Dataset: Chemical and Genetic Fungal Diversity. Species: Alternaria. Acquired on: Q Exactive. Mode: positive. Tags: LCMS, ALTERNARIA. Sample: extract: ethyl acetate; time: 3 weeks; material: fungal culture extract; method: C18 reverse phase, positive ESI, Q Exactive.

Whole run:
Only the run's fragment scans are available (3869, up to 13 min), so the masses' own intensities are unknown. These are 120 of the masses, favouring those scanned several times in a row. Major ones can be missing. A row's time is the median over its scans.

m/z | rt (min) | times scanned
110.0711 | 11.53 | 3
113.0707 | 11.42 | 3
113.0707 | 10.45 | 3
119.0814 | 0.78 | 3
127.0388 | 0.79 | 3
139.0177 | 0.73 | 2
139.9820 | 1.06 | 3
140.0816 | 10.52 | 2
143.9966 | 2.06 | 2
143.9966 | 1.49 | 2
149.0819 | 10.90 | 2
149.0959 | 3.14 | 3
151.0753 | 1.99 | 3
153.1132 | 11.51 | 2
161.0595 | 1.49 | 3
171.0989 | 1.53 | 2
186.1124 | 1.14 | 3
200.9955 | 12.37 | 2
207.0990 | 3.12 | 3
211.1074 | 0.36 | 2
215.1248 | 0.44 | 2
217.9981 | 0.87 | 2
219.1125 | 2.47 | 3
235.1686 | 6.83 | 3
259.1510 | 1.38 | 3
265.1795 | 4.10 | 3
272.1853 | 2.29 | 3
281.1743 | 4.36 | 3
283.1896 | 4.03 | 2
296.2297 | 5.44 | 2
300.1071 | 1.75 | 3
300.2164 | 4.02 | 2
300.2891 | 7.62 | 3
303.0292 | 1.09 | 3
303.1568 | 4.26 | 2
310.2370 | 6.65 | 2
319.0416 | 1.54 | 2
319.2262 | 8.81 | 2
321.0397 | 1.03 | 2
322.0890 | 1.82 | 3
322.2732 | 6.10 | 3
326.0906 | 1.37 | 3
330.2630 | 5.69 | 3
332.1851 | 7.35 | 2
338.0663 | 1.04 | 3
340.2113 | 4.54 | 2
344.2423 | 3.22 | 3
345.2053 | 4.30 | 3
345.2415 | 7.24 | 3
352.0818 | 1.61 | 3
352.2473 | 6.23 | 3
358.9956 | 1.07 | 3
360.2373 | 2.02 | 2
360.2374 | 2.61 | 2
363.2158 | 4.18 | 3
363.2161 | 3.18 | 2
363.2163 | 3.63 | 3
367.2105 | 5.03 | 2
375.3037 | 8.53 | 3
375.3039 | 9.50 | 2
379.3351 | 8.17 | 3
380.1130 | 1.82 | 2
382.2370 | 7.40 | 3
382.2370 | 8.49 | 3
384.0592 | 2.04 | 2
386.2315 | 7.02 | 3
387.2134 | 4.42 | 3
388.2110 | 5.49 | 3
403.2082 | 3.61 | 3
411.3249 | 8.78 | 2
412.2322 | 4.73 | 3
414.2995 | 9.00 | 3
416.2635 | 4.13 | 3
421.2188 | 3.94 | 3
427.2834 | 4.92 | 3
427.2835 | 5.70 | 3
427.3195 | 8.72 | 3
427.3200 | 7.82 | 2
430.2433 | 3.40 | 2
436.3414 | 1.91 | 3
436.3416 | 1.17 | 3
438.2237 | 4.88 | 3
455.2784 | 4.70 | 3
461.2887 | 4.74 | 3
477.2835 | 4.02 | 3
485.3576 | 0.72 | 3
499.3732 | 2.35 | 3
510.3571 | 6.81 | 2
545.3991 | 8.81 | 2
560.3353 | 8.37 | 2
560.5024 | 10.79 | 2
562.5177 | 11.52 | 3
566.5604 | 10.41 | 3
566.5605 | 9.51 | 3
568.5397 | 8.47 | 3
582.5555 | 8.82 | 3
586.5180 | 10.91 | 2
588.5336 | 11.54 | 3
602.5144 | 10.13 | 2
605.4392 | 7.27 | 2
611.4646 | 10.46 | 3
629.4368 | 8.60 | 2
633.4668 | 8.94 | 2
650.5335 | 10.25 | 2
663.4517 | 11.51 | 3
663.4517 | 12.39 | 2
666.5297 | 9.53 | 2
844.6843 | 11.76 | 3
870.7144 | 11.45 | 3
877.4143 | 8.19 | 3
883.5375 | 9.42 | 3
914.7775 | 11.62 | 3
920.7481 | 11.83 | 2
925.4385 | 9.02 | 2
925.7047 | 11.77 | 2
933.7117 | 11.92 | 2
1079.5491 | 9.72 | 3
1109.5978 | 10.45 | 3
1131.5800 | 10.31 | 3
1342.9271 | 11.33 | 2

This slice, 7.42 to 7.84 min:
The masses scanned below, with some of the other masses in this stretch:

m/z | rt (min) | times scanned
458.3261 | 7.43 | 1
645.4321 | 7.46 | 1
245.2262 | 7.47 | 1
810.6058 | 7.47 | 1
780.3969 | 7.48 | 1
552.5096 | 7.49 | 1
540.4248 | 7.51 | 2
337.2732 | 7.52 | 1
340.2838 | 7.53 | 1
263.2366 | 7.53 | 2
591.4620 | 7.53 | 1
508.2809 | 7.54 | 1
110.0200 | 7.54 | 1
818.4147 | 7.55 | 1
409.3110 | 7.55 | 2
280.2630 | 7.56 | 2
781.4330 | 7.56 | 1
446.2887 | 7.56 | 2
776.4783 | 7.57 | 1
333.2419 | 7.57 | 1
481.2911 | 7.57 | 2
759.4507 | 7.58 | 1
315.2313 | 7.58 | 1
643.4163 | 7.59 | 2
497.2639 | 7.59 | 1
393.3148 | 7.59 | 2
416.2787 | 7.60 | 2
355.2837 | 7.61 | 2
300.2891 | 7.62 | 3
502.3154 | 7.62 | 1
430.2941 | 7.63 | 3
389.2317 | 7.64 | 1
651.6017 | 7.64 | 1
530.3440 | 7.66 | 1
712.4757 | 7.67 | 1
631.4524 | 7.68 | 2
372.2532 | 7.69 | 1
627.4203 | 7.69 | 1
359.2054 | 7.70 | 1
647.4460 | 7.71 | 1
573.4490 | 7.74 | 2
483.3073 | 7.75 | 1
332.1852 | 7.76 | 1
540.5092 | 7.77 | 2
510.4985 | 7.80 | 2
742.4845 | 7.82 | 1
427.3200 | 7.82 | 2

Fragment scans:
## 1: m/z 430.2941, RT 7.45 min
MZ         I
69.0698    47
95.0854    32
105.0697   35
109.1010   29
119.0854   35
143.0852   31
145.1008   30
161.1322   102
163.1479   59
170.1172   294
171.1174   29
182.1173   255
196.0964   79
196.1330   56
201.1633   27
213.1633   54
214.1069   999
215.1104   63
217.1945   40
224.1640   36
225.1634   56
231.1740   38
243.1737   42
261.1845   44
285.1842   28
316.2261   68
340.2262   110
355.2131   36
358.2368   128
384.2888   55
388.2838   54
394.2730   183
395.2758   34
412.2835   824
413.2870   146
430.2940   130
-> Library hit: CCC(C)c1c(O)c(C(=O)C2C3C(C)CC(C)CC3C=CC2C2(C)OC2C)c(O)n1C; C26H39NO4; [M+H]+.
Annotated peaks:
  69.0698 = C5H9+
  95.0854 = C7H11+
  105.0697 = C8H9+
  109.1010 = C8H13+
  119.0854 = C9H11+
  143.0852 = C11H11+
  145.1008 = C11H13+
  161.1322 = C12H17+
  163.1479 = C12H19+
  170.1172 = C9H16NO2+ (*c1c(O)c(C(C)CC)n(C)c1O)
  171.1174 = C13H15+
  182.1173 = C10H16NO2+
  196.0964 = C10H14NO3+ (*C(=O)c1c(O)c(C(C)CC)n(C)c1O)
  196.1330 = C11H18NO2+
  201.1633 = C15H21+
  213.1633 = C16H21+
  214.1069 = C10H16NO4+
  217.1945 = C16H25+
  224.1640 = C13H22NO2+
  225.1634 = C17H21+
  231.1740 = C16H23O+ (loss of C10H17NO3)
  243.1737 = C17H23O+ (loss of C9H17NO3)
  261.1845 = C17H25O2+ (*C(=O)C1C2C(C)CC(C)CC2C=CC1C1(C)OC1C)
  285.1842 = C19H25O2+ (loss of C7H15NO2)
  316.2261 = C20H30NO2+ (loss of C6H10O2)
  340.2262 = C22H30NO2+ (loss of C4H10O2)
  358.2368 = C22H32NO3+ (*C1C=CC2CC(C)CC(C)C2C1C(=O)c1c(O)c(C(C)CC)n(C)c1O)
  384.2888 = C25H38NO2+ (loss of CH2O2)
  388.2838 = C24H38NO3+ (loss of C2H2O)
  394.2730 = C26H36NO2+ (loss of 2 H2O)
  412.2835 = C26H38NO3+ (loss of H2O)
  430.2940 = C26H40NO4+ precursor

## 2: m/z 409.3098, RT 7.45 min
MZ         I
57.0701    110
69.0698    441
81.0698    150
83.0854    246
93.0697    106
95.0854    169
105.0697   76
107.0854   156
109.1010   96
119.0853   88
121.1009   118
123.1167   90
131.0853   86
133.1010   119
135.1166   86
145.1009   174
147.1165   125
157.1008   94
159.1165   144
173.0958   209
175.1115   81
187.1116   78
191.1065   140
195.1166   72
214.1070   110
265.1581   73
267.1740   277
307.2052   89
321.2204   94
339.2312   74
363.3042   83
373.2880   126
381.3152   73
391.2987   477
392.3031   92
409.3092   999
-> Ion formula probably C28H41O2+.
Annotated peaks:
  57.0701 = C4H9+
  69.0698 = C5H9+
  81.0698 = C6H9+
  83.0854 = C6H11+
  93.0697 = C7H9+
  95.0854 = C7H11+
  105.0697 = C8H9+
  107.0854 = C8H11+
  109.1010 = C8H13+
  119.0853 = C9H11+
  123.1167 = C9H15+
  131.0853 = C10H11+
  133.1010 = C10H13+
  135.1166 = C10H15+
  145.1009 = C11H13+
  147.1165 = C11H15+
  157.1008 = C12H13+
  159.1165 = C12H15+
  173.0958 = C12H13O+
  175.1115 = C12H15O+
  187.1116 = C13H15O+
  191.1065 = C12H15O2+
  195.1166 = C15H15+
  265.1581 = C19H21O+ (loss of C9H20O)
  267.1740 = C19H23O+ (loss of C9H18O)
  307.2052 = C22H27O+ (loss of C6H14O)
  321.2204 = C23H29O+ (loss of C5H12O)
  339.2312 = C23H31O2+ (loss of C5H10)
  363.3042 = C27H39+ (loss of CH2O2)
  373.2880 = C28H37+ (loss of 2 H2O)
  381.3152 = C27H41O+ (loss of CO)
  391.2987 = C28H39O+ (loss of H2O)
  409.3092 = C28H41O2+ precursor

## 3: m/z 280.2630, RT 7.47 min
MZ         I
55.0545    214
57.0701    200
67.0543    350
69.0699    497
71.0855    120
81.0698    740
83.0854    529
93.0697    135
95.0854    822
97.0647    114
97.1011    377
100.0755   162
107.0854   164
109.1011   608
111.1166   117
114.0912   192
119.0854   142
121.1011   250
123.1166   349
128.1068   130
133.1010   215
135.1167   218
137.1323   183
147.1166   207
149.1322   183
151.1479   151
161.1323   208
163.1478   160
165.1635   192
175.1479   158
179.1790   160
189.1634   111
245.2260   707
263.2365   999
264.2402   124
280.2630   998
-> Composition C18H34NO+; not identified further.
Annotated peaks:
  55.0545 = C4H7+
  57.0701 = C4H9+
  67.0543 = C5H7+
  69.0699 = C5H9+
  71.0855 = C5H11+
  81.0698 = C6H9+ (loss of C12H25NO)
  83.0854 = C6H11+ (loss of C12H23NO)
  93.0697 = C7H9+ (loss of C11H25NO)
  95.0854 = C7H11+ (loss of C11H23NO)
  97.0647 = C6H9O+ (loss of C12H25N)
  97.1011 = C7H13+ (loss of C11H21NO)
  100.0755 = C5H10NO+ (loss of C13H24)
  107.0854 = C8H11+ (loss of C10H23NO)
  109.1011 = C8H13+ (loss of C10H21NO)
  111.1166 = C8H15+ (loss of C10H19NO)
  114.0912 = C6H12NO+ (loss of C12H22)
  119.0854 = C9H11+
  123.1166 = C9H15+ (loss of C9H19NO)
  128.1068 = C7H14NO+ (loss of C11H20)
  133.1010 = C10H13+
  135.1167 = C10H15+ (loss of C8H19NO)
  137.1323 = C10H17+ (loss of C8H17NO)
  147.1166 = C11H15+
  149.1322 = C11H17+ (loss of C7H17NO)
  151.1479 = C11H19+ (loss of C7H15NO)
  163.1478 = C12H19+ (loss of C6H15NO)
  165.1635 = C12H21+ (loss of C6H13NO)
  179.1790 = C13H23+ (loss of C5H11NO)
  245.2260 = C18H29+ (loss of H2O + NH3)
  263.2365 = C18H31O+ (loss of NH3)
  280.2630 = C18H34NO+ precursor

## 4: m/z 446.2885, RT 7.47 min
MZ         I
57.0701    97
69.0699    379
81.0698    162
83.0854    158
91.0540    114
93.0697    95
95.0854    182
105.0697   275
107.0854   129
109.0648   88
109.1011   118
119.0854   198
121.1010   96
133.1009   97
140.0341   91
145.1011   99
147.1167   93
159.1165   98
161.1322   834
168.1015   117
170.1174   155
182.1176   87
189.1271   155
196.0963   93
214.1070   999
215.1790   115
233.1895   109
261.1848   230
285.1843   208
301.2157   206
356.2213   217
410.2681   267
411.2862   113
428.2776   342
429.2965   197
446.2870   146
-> Ion C26H40NO5+, likely [M+H]+ of C26H39NO5; structure open.
Annotated peaks:
  57.0701 = C4H9+
  69.0699 = C5H9+
  81.0698 = C6H9+
  83.0854 = C6H11+
  91.0540 = C7H7+
  93.0697 = C7H9+
  95.0854 = C7H11+
  105.0697 = C8H9+
  107.0854 = C8H11+
  109.0648 = C7H9O+
  109.1011 = C8H13+
  119.0854 = C9H11+
  133.1009 = C10H13+
  140.0341 = C6H6NO3+
  145.1011 = C11H13+
  147.1167 = C11H15+
  159.1165 = C12H15+
  161.1322 = C12H17+
  168.1015 = C9H14NO2+
  170.1174 = C9H16NO2+
  182.1176 = C10H16NO2+
  189.1271 = C13H17O+
  196.0963 = C10H14NO3+
  214.1070 = C10H16NO4+
  215.1790 = C16H23+
  233.1895 = C16H25O+
  261.1848 = C17H25O2+ (loss of C9H15NO3)
  285.1843 = C19H25O2+ (loss of C7H15NO3)
  301.2157 = C20H29O2+ (loss of C6H11NO3)
  356.2213 = C22H30NO3+ (loss of C4H10O2)
  410.2681 = C26H36NO3+ (loss of 2 H2O)
  428.2776 = C26H38NO4+ (loss of H2O)
  446.2870 = C26H40NO5+ precursor

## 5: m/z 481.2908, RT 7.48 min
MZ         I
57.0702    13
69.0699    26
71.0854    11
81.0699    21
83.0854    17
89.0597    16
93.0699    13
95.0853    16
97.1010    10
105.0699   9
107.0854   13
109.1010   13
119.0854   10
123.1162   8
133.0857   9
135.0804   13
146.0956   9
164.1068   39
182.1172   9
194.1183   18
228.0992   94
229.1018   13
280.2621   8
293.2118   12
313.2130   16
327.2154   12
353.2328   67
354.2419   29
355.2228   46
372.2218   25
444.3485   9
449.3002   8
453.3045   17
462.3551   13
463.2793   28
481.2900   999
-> Ion C28H42NaO5+, likely [M+Na]+ of C28H42O5; structure open. This scan alone may not settle the call.
Annotated peaks:
  57.0702 = C4H9+
  69.0699 = C5H9+
  71.0854 = C5H11+
  81.0699 = C6H9+
  83.0854 = C6H11+
  93.0699 = C7H9+
  95.0853 = C7H11+
  97.1010 = C7H13+
  105.0699 = C8H9+
  107.0854 = C8H11+
  109.1010 = C8H13+
  119.0854 = C9H11+
  123.1162 = C9H15+
  135.0804 = C9H11O+
  228.0992 = C11H16O5+•
  313.2130 = C19H30NaO2+ (loss of C9H12O3)
  327.2154 = C18H31O5+ (loss of C10H11Na)
  353.2328 = C20H33O5+ (loss of C8H9Na)
  355.2228 = C21H32NaO3+ (loss of C7H10O2)
  481.2900 = C28H42NaO5+ precursor
Chance of each structure for C28H42O5 [M+Na]+:
  Chaxine B, CC(C)C(C)C=CC(C)C1CCC2C(=CC(=O)OC3(C)CCC(O)CC3=O)C(=O)CCC21C, p=0.29
  CC(C)C(C)C=CC(C)C1CCC2C(=CC(=O)OC3CCC(C)(O)C(=O)C3)C(=O)CCC21C, p=0.04
  not listed, p=0.67

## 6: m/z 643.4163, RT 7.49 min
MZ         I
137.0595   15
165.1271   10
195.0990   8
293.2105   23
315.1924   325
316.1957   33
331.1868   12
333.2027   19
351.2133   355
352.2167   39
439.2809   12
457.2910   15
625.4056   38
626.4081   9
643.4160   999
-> Ion C36H60NaO8+, likely [M+Na]+ of C36H60O8; structure open.
Annotated peaks:
  137.0595 = C8H9O2+
  293.2105 = C18H29O3+
  315.1924 = C18H28NaO3+
  333.2027 = C18H30NaO4+
  351.2133 = C18H32NaO5+
  457.2910 = C26H42NaO5+ (loss of C10H18O3)
  625.4056 = C36H58NaO7+ (loss of H2O)
  643.4160 = C36H60NaO8+ precursor

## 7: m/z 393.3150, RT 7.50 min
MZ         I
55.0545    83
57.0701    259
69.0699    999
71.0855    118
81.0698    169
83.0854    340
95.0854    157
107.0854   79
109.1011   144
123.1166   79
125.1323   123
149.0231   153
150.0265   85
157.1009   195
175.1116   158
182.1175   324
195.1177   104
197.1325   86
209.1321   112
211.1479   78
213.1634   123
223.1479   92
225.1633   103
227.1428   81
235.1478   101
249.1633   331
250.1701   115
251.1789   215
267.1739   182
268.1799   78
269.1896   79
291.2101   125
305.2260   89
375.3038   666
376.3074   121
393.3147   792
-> Composition C28H41O+; not identified further.
Annotated peaks:
  55.0545 = C4H7+
  57.0701 = C4H9+
  69.0699 = C5H9+
  71.0855 = C5H11+
  81.0698 = C6H9+
  83.0854 = C6H11+
  95.0854 = C7H11+
  107.0854 = C8H11+
  109.1011 = C8H13+
  123.1166 = C9H15+
  125.1323 = C9H17+
  157.1009 = C12H13+
  175.1116 = C12H15O+
  197.1325 = C15H17+ (loss of C13H24O)
  209.1321 = C16H17+ (loss of C12H24O)
  211.1479 = C16H19+ (loss of C12H22O)
  213.1634 = C16H21+ (loss of C12H20O)
  223.1479 = C17H19+ (loss of C11H22O)
  225.1633 = C17H21+ (loss of C11H20O)
  227.1428 = C16H19O+ (loss of C12H22)
  235.1478 = C18H19+ (loss of C10H22O)
  249.1633 = C19H21+ (loss of C9H20O)
  251.1789 = C19H23+ (loss of C9H18O)
  267.1739 = C19H23O+ (loss of C9H18)
  269.1896 = C19H25O+ (loss of C9H16)
  291.2101 = C22H27+ (loss of C6H14O)
  305.2260 = C23H29+ (loss of C5H12O)
  375.3038 = C28H39+ (loss of H2O)
  393.3147 = C28H41O+ precursor

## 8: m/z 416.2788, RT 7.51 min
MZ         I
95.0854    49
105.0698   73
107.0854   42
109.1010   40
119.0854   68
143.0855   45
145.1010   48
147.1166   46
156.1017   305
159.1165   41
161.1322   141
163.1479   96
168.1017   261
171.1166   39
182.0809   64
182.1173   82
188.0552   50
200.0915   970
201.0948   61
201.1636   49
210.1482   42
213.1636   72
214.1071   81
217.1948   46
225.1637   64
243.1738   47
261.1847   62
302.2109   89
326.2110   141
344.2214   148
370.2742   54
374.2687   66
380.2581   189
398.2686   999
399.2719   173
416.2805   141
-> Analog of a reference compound (CCC(C)c1c(O)c(C(=O)C2C3C(C)CC(C)CC3C=CC2C2(C)OC2C)c(O)n1C); mass difference -14.0157, -CH2. Likely C25H37NO4, observed as [M+H]+. Suggests one CH2 fewer (demethylated form or lower homolog). The link is tentative.
Annotated peaks:
  95.0854 = C7H11+
  105.0698 = C8H9+
  107.0854 = C8H11+
  109.1010 = C8H13+
  119.0854 = C9H11+
  143.0855 = C11H11+
  145.1010 = C11H13+
  147.1166 = C11H15+
  156.1017 = C8H14NO2+
  159.1165 = C12H15+
  161.1322 = C12H17+
  163.1479 = C12H19+
  168.1017 = C9H14NO2+
  171.1166 = C13H15+
  182.0809 = C9H12NO3+
  182.1173 = C10H16NO2+
  200.0915 = C9H14NO4+
  201.1636 = C15H21+
  210.1482 = C12H20NO2+
  213.1636 = C16H21+
  214.1071 = C10H16NO4+
  217.1948 = C16H25+ (loss of C9H13NO4)
  225.1637 = C17H21+ (loss of C8H17NO4)
  243.1738 = C17H23O+ (loss of C8H15NO3)
  261.1847 = C17H25O2+ (loss of C8H13NO2)
  302.2109 = C19H28NO2+ (loss of C6H10O2)
  326.2110 = C21H28NO2+ (loss of C4H10O2)
  344.2214 = C21H30NO3+ (loss of C4H8O)
  370.2742 = C24H36NO2+ (loss of CH2O2)
  374.2687 = C23H36NO3+ (loss of C2H2O)
  380.2581 = C25H34NO2+ (loss of 2 H2O)
  398.2686 = C25H36NO3+ (loss of H2O)
  416.2805 = C25H38NO4+ precursor

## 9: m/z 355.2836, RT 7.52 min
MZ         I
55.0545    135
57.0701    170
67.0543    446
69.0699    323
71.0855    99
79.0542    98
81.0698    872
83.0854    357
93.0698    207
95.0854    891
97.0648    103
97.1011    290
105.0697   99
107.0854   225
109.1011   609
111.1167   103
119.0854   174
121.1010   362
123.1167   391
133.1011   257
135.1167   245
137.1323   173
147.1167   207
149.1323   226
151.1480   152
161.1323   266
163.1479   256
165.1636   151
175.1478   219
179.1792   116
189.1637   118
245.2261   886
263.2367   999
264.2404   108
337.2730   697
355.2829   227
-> Ion C21H39O4+, likely [M+H]+ of C21H38O4; structure open.
Annotated peaks:
  55.0545 = C4H7+
  57.0701 = C4H9+
  67.0543 = C5H7+
  69.0699 = C5H9+
  71.0855 = C5H11+
  79.0542 = C6H7+
  81.0698 = C6H9+
  83.0854 = C6H11+
  93.0698 = C7H9+
  95.0854 = C7H11+
  97.0648 = C6H9O+
  97.1011 = C7H13+
  105.0697 = C8H9+
  107.0854 = C8H11+
  109.1011 = C8H13+
  111.1167 = C8H15+
  119.0854 = C9H11+
  123.1167 = C9H15+
  133.1011 = C10H13+
  135.1167 = C10H15+
  137.1323 = C10H17+
  147.1167 = C11H15+
  149.1323 = C11H17+
  151.1480 = C11H19+
  161.1323 = C12H17+
  163.1479 = C12H19+ (loss of C9H20O4)
  165.1636 = C12H21+ (loss of C9H18O4)
  175.1478 = C13H19+
  179.1792 = C13H23+ (loss of C8H16O4)
  189.1637 = C14H21+
  245.2261 = C18H29+
  263.2367 = C18H31O+ (loss of C3H8O3)
  337.2730 = C21H37O3+ (loss of H2O)
  355.2829 = C21H39O4+ precursor

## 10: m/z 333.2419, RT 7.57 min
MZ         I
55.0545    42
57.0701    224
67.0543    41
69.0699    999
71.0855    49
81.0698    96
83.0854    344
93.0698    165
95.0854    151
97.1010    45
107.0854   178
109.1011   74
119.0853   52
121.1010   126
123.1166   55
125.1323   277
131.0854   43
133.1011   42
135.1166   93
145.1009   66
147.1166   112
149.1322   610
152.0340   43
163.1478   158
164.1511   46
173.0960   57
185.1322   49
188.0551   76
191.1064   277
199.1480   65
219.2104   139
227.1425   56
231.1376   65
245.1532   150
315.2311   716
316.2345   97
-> Composition C21H33O3+; not identified further.
Annotated peaks:
  55.0545 = C4H7+
  57.0701 = C4H9+
  67.0543 = C5H7+
  69.0699 = C5H9+
  71.0855 = C5H11+
  81.0698 = C6H9+
  83.0854 = C6H11+
  93.0698 = C7H9+
  95.0854 = C7H11+
  97.1010 = C7H13+
  107.0854 = C8H11+
  109.1011 = C8H13+
  119.0853 = C9H11+
  123.1166 = C9H15+
  125.1323 = C9H17+
  131.0854 = C10H11+
  133.1011 = C10H13+
  135.1166 = C10H15+ (loss of C11H18O3)
  145.1009 = C11H13+ (loss of C10H20O3)
  147.1166 = C11H15+ (loss of C10H18O3)
  149.1322 = C11H17+ (loss of C10H16O3)
  163.1478 = C12H19+ (loss of C9H14O3)
  173.0960 = C12H13O+ (loss of C9H20O2)
  185.1322 = C14H17+ (loss of C7H16O3)
  191.1064 = C12H15O2+ (loss of C9H18O)
  199.1480 = C15H19+ (loss of C6H14O3)
  219.2104 = C16H27+ (loss of C5H6O3)
  231.1376 = C15H19O2+ (loss of C6H14O)
  245.1532 = C16H21O2+ (loss of C5H12O)
  315.2311 = C21H31O2+ (loss of H2O)

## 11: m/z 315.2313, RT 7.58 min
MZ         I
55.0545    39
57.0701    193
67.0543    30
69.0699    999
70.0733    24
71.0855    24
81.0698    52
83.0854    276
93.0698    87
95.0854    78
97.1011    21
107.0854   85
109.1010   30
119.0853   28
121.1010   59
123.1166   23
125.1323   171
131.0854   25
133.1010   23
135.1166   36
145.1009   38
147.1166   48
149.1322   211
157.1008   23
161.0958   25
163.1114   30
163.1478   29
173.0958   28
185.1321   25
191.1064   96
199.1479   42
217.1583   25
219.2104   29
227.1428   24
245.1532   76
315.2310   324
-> Composition C21H31O2+; not identified further.
Annotated peaks:
  57.0701 = C4H9+
  69.0699 = C5H9+
  81.0698 = C6H9+
  83.0854 = C6H11+
  93.0698 = C7H9+
  95.0854 = C7H11+
  107.0854 = C8H11+
  125.1323 = C9H17+ (loss of C12H14O2)
  147.1166 = C11H15+ (loss of C10H16O2)
  149.1322 = C11H17+ (loss of C10H14O2)
  191.1064 = C12H15O2+ (loss of C9H16)
  199.1479 = C15H19+ (loss of C6H12O2)
  245.1532 = C16H21O2+ (loss of C5H10)
  315.2310 = C21H31O2+ precursor

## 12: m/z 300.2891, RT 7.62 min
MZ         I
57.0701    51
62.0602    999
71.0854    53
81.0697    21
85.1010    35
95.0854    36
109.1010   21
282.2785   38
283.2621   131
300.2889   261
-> [M+H]+ of Palmitoylethanolamide (C18H37NO2); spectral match. CCCCCCCCCCCCCCCC(=O)NCCO Branching and double-bond position are not determined by this spectrum.
Annotated peaks:
  57.0701 = C4H9+
  62.0602 = C2H8NO+
  71.0854 = C5H11+
  81.0697 = C6H9+
  85.1010 = C6H13+
  95.0854 = C7H11+
  109.1010 = C8H13+
  282.2785 = C18H36NO+ (loss of H2O)
  283.2621 = C18H35O2+ (loss of NH3)
  300.2889 = C18H38NO2+ precursor

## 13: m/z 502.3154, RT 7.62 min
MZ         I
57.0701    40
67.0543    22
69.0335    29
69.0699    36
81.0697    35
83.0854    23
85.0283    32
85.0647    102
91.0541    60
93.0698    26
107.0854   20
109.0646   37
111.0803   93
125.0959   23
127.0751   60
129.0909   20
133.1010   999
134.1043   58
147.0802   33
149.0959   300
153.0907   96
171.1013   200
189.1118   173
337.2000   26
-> C29H40O6, [M+NH4]+: CCCc1ccc(C2OC(C(O)CO)C3OC(c4ccc(CCC)cc4)OC(CCC)C3O2)cc1 or an isomer (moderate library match).
Annotated peaks:
  85.0647 = C5H9O+
  91.0541 = C7H7+
  109.0646 = C7H9O+
  133.1010 = C10H13+
  147.0802 = C10H11O+
  149.0959 = C10H13O+
  153.0907 = C9H13O2+
  171.1013 = C9H15O3+
  189.1118 = C9H17O4+

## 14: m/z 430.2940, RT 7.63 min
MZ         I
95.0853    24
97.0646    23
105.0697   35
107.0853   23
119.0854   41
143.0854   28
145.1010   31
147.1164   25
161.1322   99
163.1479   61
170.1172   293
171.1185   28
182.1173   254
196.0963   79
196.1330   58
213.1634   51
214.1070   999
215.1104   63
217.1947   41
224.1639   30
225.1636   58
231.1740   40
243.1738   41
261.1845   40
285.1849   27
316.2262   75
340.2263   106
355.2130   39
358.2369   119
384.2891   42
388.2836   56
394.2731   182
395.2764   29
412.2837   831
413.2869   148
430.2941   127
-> Level 2: C26H39NO4 | [M+H]+ | CCC(C)c1c(O)c(C(=O)C2C3C(C)CC(C)CC3C=CC2C2(C)OC2C)c(O)n1C.
Annotated peaks:
  95.0853 = C7H11+
  97.0646 = C6H9O+
  105.0697 = C8H9+
  107.0853 = C8H11+
  119.0854 = C9H11+
  143.0854 = C11H11+
  145.1010 = C11H13+
  147.1164 = C11H15+
  161.1322 = C12H17+
  163.1479 = C12H19+
  170.1172 = C9H16NO2+ (*c1c(O)c(C(C)CC)n(C)c1O)
  182.1173 = C10H16NO2+
  196.0963 = C10H14NO3+ (*C(=O)c1c(O)c(C(C)CC)n(C)c1O)
  196.1330 = C11H18NO2+
  213.1634 = C16H21+
  214.1070 = C10H16NO4+
  217.1947 = C16H25+
  224.1639 = C13H22NO2+
  225.1636 = C17H21+
  231.1740 = C16H23O+ (loss of C10H17NO3)
  243.1738 = C17H23O+ (loss of C9H17NO3)
  261.1845 = C17H25O2+ (*C(=O)C1C2C(C)CC(C)CC2C=CC1C1(C)OC1C)
  285.1849 = C19H25O2+ (loss of C7H15NO2)
  316.2262 = C20H30NO2+ (loss of C6H10O2)
  340.2263 = C22H30NO2+ (loss of C4H10O2)
  358.2369 = C22H32NO3+ (*C1C=CC2CC(C)CC(C)C2C1C(=O)c1c(O)c(C(C)CC)n(C)c1O)
  384.2891 = C25H38NO2+ (loss of CH2O2)
  388.2836 = C24H38NO3+ (loss of C2H2O)
  394.2731 = C26H36NO2+ (loss of 2 H2O)
  412.2837 = C26H38NO3+ (loss of H2O)
  430.2941 = C26H40NO4+ precursor

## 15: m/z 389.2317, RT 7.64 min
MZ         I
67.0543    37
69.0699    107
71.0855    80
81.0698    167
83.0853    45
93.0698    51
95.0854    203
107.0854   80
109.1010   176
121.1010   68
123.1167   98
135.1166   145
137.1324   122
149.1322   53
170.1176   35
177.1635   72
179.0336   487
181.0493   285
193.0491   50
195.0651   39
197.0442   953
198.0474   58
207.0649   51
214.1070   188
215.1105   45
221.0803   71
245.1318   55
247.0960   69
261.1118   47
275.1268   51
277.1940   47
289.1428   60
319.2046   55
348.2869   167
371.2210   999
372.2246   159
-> Composition C23H33O5+; not identified further.
Annotated peaks:
  69.0699 = C5H9+
  71.0855 = C5H11+
  81.0698 = C6H9+
  83.0853 = C6H11+
  93.0698 = C7H9+
  95.0854 = C7H11+
  107.0854 = C8H11+
  109.1010 = C8H13+
  123.1167 = C9H15+
  135.1166 = C10H15+
  137.1324 = C10H17+
  149.1322 = C11H17+
  177.1635 = C13H21+
  179.0336 = C9H7O4+
  181.0493 = C9H9O4+
  193.0491 = C10H9O4+ (loss of C13H24O)
  197.0442 = C9H9O5+ (loss of C14H24)
  207.0649 = C11H11O4+ (loss of C12H22O)
  221.0803 = C12H13O4+ (loss of C11H20O)
  247.0960 = C14H15O4+ (loss of C9H18O)
  261.1118 = C15H17O4+ (loss of C8H16O)
  275.1268 = C16H19O4+ (loss of C7H14O)
  277.1940 = C21H25+
  289.1428 = C17H21O4+ (loss of C6H12O)
  371.2210 = C23H31O4+ (loss of H2O)

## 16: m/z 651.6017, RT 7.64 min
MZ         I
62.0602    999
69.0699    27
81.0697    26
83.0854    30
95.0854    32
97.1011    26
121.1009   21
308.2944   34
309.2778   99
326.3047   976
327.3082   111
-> Composition C40H79N2O4+; not identified further. Class: Organonitrogen compounds.
Annotated peaks:
  62.0602 = C2H8NO+
  309.2778 = C20H37O2+
  326.3047 = C20H40NO2+

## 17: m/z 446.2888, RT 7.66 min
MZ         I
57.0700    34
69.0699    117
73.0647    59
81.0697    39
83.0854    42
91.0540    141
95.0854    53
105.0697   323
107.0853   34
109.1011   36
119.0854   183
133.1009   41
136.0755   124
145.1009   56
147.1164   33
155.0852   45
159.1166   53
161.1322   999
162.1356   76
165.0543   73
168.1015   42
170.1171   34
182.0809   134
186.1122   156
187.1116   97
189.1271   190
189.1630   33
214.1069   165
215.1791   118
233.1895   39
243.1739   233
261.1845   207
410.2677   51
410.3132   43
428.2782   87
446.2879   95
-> Composition C26H40NO5+; not identified further.
Annotated peaks:
  69.0699 = C5H9+
  73.0647 = C4H9O+
  83.0854 = C6H11+
  91.0540 = C7H7+
  95.0854 = C7H11+
  105.0697 = C8H9+
  119.0854 = C9H11+
  133.1009 = C10H13+
  136.0755 = C8H10NO+
  145.1009 = C11H13+
  155.0852 = C12H11+
  159.1166 = C12H15+
  161.1322 = C12H17+
  165.0543 = C9H9O3+
  168.1015 = C9H14NO2+
  182.0809 = C9H12NO3+
  186.1122 = C9H16NO3+
  187.1116 = C13H15O+
  189.1271 = C13H17O+
  214.1069 = C10H16NO4+
  215.1791 = C16H23+
  243.1739 = C17H23O+
  261.1845 = C17H25O2+ (loss of C9H15NO3)
  410.2677 = C26H36NO3+ (loss of 2 H2O)
  428.2782 = C26H38NO4+ (loss of H2O)
  446.2879 = C26H40NO5+ precursor

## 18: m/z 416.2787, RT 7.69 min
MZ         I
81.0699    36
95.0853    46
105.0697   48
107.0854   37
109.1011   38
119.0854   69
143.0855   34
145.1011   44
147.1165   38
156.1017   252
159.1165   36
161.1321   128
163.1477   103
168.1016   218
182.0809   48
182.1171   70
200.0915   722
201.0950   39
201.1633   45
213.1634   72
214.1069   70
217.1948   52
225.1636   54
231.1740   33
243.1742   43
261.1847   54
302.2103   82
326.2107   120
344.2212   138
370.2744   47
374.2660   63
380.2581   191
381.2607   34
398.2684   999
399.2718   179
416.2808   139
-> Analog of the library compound (CCC(C)c1c(O)c(C(=O)C2C3C(C)CC(C)CC3C=CC2C2(C)OC2C)c(O)n1C); mass difference -14.0157, -CH2. Ion C25H38NO4+, neutral C25H37NO4. Most simply one CH2 fewer (demethylated form or lower homolog), position undetermined. Treat the relationship as a lead only.
Annotated peaks:
  81.0699 = C6H9+
  95.0853 = C7H11+
  105.0697 = C8H9+
  107.0854 = C8H11+
  109.1011 = C8H13+
  119.0854 = C9H11+
  143.0855 = C11H11+
  145.1011 = C11H13+
  147.1165 = C11H15+
  156.1017 = C8H14NO2+
  159.1165 = C12H15+
  161.1321 = C12H17+
  163.1477 = C12H19+
  168.1016 = C9H14NO2+
  182.0809 = C9H12NO3+
  182.1171 = C10H16NO2+
  200.0915 = C9H14NO4+
  201.1633 = C15H21+
  213.1634 = C16H21+
  214.1069 = C10H16NO4+
  217.1948 = C16H25+ (loss of C9H13NO4)
  225.1636 = C17H21+ (loss of C8H17NO4)
  231.1740 = C16H23O+ (loss of C9H15NO3)
  243.1742 = C17H23O+ (loss of C8H15NO3)
  261.1847 = C17H25O2+ (loss of C8H13NO2)
  302.2103 = C19H28NO2+ (loss of C6H10O2)
  326.2107 = C21H28NO2+ (loss of C4H10O2)
  344.2212 = C21H30NO3+ (loss of C4H8O)
  370.2744 = C24H36NO2+ (loss of CH2O2)
  380.2581 = C25H34NO2+ (loss of 2 H2O)
  398.2684 = C25H36NO3+ (loss of H2O)
  416.2808 = C25H38NO4+ precursor

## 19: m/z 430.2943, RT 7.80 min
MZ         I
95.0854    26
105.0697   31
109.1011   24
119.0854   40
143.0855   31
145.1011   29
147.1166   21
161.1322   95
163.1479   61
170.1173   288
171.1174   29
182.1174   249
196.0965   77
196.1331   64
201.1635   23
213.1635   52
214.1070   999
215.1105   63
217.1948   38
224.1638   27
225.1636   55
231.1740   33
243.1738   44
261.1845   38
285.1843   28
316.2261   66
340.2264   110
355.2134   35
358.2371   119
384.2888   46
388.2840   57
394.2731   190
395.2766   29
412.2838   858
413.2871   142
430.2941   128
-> [M+H]+ of C26H39NO4; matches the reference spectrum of CCC(C)c1c(O)c(C(=O)C2C3C(C)CC(C)CC3C=CC2C2(C)OC2C)c(O)n1C.
Annotated peaks:
  95.0854 = C7H11+
  105.0697 = C8H9+
  109.1011 = C8H13+
  119.0854 = C9H11+
  143.0855 = C11H11+
  145.1011 = C11H13+
  147.1166 = C11H15+
  161.1322 = C12H17+
  163.1479 = C12H19+
  170.1173 = C9H16NO2+ (*c1c(O)c(C(C)CC)n(C)c1O)
  171.1174 = C13H15+
  182.1174 = C10H16NO2+
  196.0965 = C10H14NO3+ (*C(=O)c1c(O)c(C(C)CC)n(C)c1O)
  196.1331 = C11H18NO2+
  201.1635 = C15H21+
  213.1635 = C16H21+
  214.1070 = C10H16NO4+
  217.1948 = C16H25+
  224.1638 = C13H22NO2+
  225.1636 = C17H21+
  231.1740 = C16H23O+ (loss of C10H17NO3)
  243.1738 = C17H23O+ (loss of C9H17NO3)
  261.1845 = C17H25O2+ (*C(=O)C1C2C(C)CC(C)CC2C=CC1C1(C)OC1C)
  285.1843 = C19H25O2+ (loss of C7H15NO2)
  316.2261 = C20H30NO2+ (loss of C6H10O2)
  340.2264 = C22H30NO2+ (loss of C4H10O2)
  358.2371 = C22H32NO3+ (*C1C=CC2CC(C)CC(C)C2C1C(=O)c1c(O)c(C(C)CC)n(C)c1O)
  384.2888 = C25H38NO2+ (loss of CH2O2)
  388.2840 = C24H38NO3+ (loss of C2H2O)
  394.2731 = C26H36NO2+ (loss of 2 H2O)
  412.2838 = C26H38NO3+ (loss of H2O)
  430.2941 = C26H40NO4+ precursor

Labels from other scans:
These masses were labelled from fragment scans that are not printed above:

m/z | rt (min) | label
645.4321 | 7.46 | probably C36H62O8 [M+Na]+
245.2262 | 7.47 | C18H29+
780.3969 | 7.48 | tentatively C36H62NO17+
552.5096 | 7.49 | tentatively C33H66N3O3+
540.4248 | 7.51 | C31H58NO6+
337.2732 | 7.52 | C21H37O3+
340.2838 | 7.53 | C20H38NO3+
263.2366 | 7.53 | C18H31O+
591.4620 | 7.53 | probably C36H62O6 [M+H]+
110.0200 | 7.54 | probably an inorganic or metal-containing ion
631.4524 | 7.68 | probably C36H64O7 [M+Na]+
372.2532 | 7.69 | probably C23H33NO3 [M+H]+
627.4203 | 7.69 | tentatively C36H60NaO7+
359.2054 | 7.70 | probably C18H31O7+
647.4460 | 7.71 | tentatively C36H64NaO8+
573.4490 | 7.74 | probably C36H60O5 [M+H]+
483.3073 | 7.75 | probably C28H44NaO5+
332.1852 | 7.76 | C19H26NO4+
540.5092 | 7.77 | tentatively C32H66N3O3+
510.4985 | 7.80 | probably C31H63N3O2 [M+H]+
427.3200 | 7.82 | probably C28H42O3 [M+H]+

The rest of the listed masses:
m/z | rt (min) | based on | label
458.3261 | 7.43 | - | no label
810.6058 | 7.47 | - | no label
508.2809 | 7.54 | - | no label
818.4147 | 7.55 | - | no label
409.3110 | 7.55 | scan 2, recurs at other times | tentatively C28H41O2+ (perhaps background, or a peak's tail)
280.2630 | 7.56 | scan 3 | C18H34NO+
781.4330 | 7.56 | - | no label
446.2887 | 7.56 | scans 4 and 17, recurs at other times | probably C26H39NO5 [M+H]+ (perhaps background, or a peak's tail)
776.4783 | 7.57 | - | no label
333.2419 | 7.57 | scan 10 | C21H33O3+
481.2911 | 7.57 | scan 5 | probably C28H42O5 [M+Na]+
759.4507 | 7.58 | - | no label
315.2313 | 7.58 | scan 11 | C21H31O2+
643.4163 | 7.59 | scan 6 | probably C36H60O8 [M+Na]+
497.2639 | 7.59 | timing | probably [M+K]+ of the molecule that gives 481.2911 (C28H42O5)
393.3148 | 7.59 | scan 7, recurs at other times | C28H41O+ (perhaps background, or a peak's tail)
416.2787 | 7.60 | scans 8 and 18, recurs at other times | probably C25H37NO4 [M+H]+ (perhaps background, or a peak's tail)
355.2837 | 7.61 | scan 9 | probably C21H38O4 [M+H]+
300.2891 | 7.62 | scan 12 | putatively Palmitoylethanolamide or an isomer, C18H37NO2 [M+H]+
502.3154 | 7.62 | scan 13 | tentatively CCCc1ccc(C2OC(C(O)CO)C3OC(c4ccc(CCC)cc4)OC(CCC)C3O2)cc1 or an isomer, C29H40O6 [M+NH4]+
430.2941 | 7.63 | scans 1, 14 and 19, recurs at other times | putatively CCC(C)c1c(O)c(C(=O)C2C3C(C)CC(C)CC3C=CC2C2(C)OC2C)c(O)n1C, C26H39NO4 [M+H]+ (perhaps background, or a peak's tail)
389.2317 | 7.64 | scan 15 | C23H33O5+
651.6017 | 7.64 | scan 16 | C40H79N2O4+
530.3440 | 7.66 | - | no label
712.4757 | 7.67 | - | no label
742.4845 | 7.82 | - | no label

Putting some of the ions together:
- At 7.57 min, 2 masses probably come from one molecule, C28H42O5: 481.2911 [M+Na]+ and 497.2639 [M+K]+.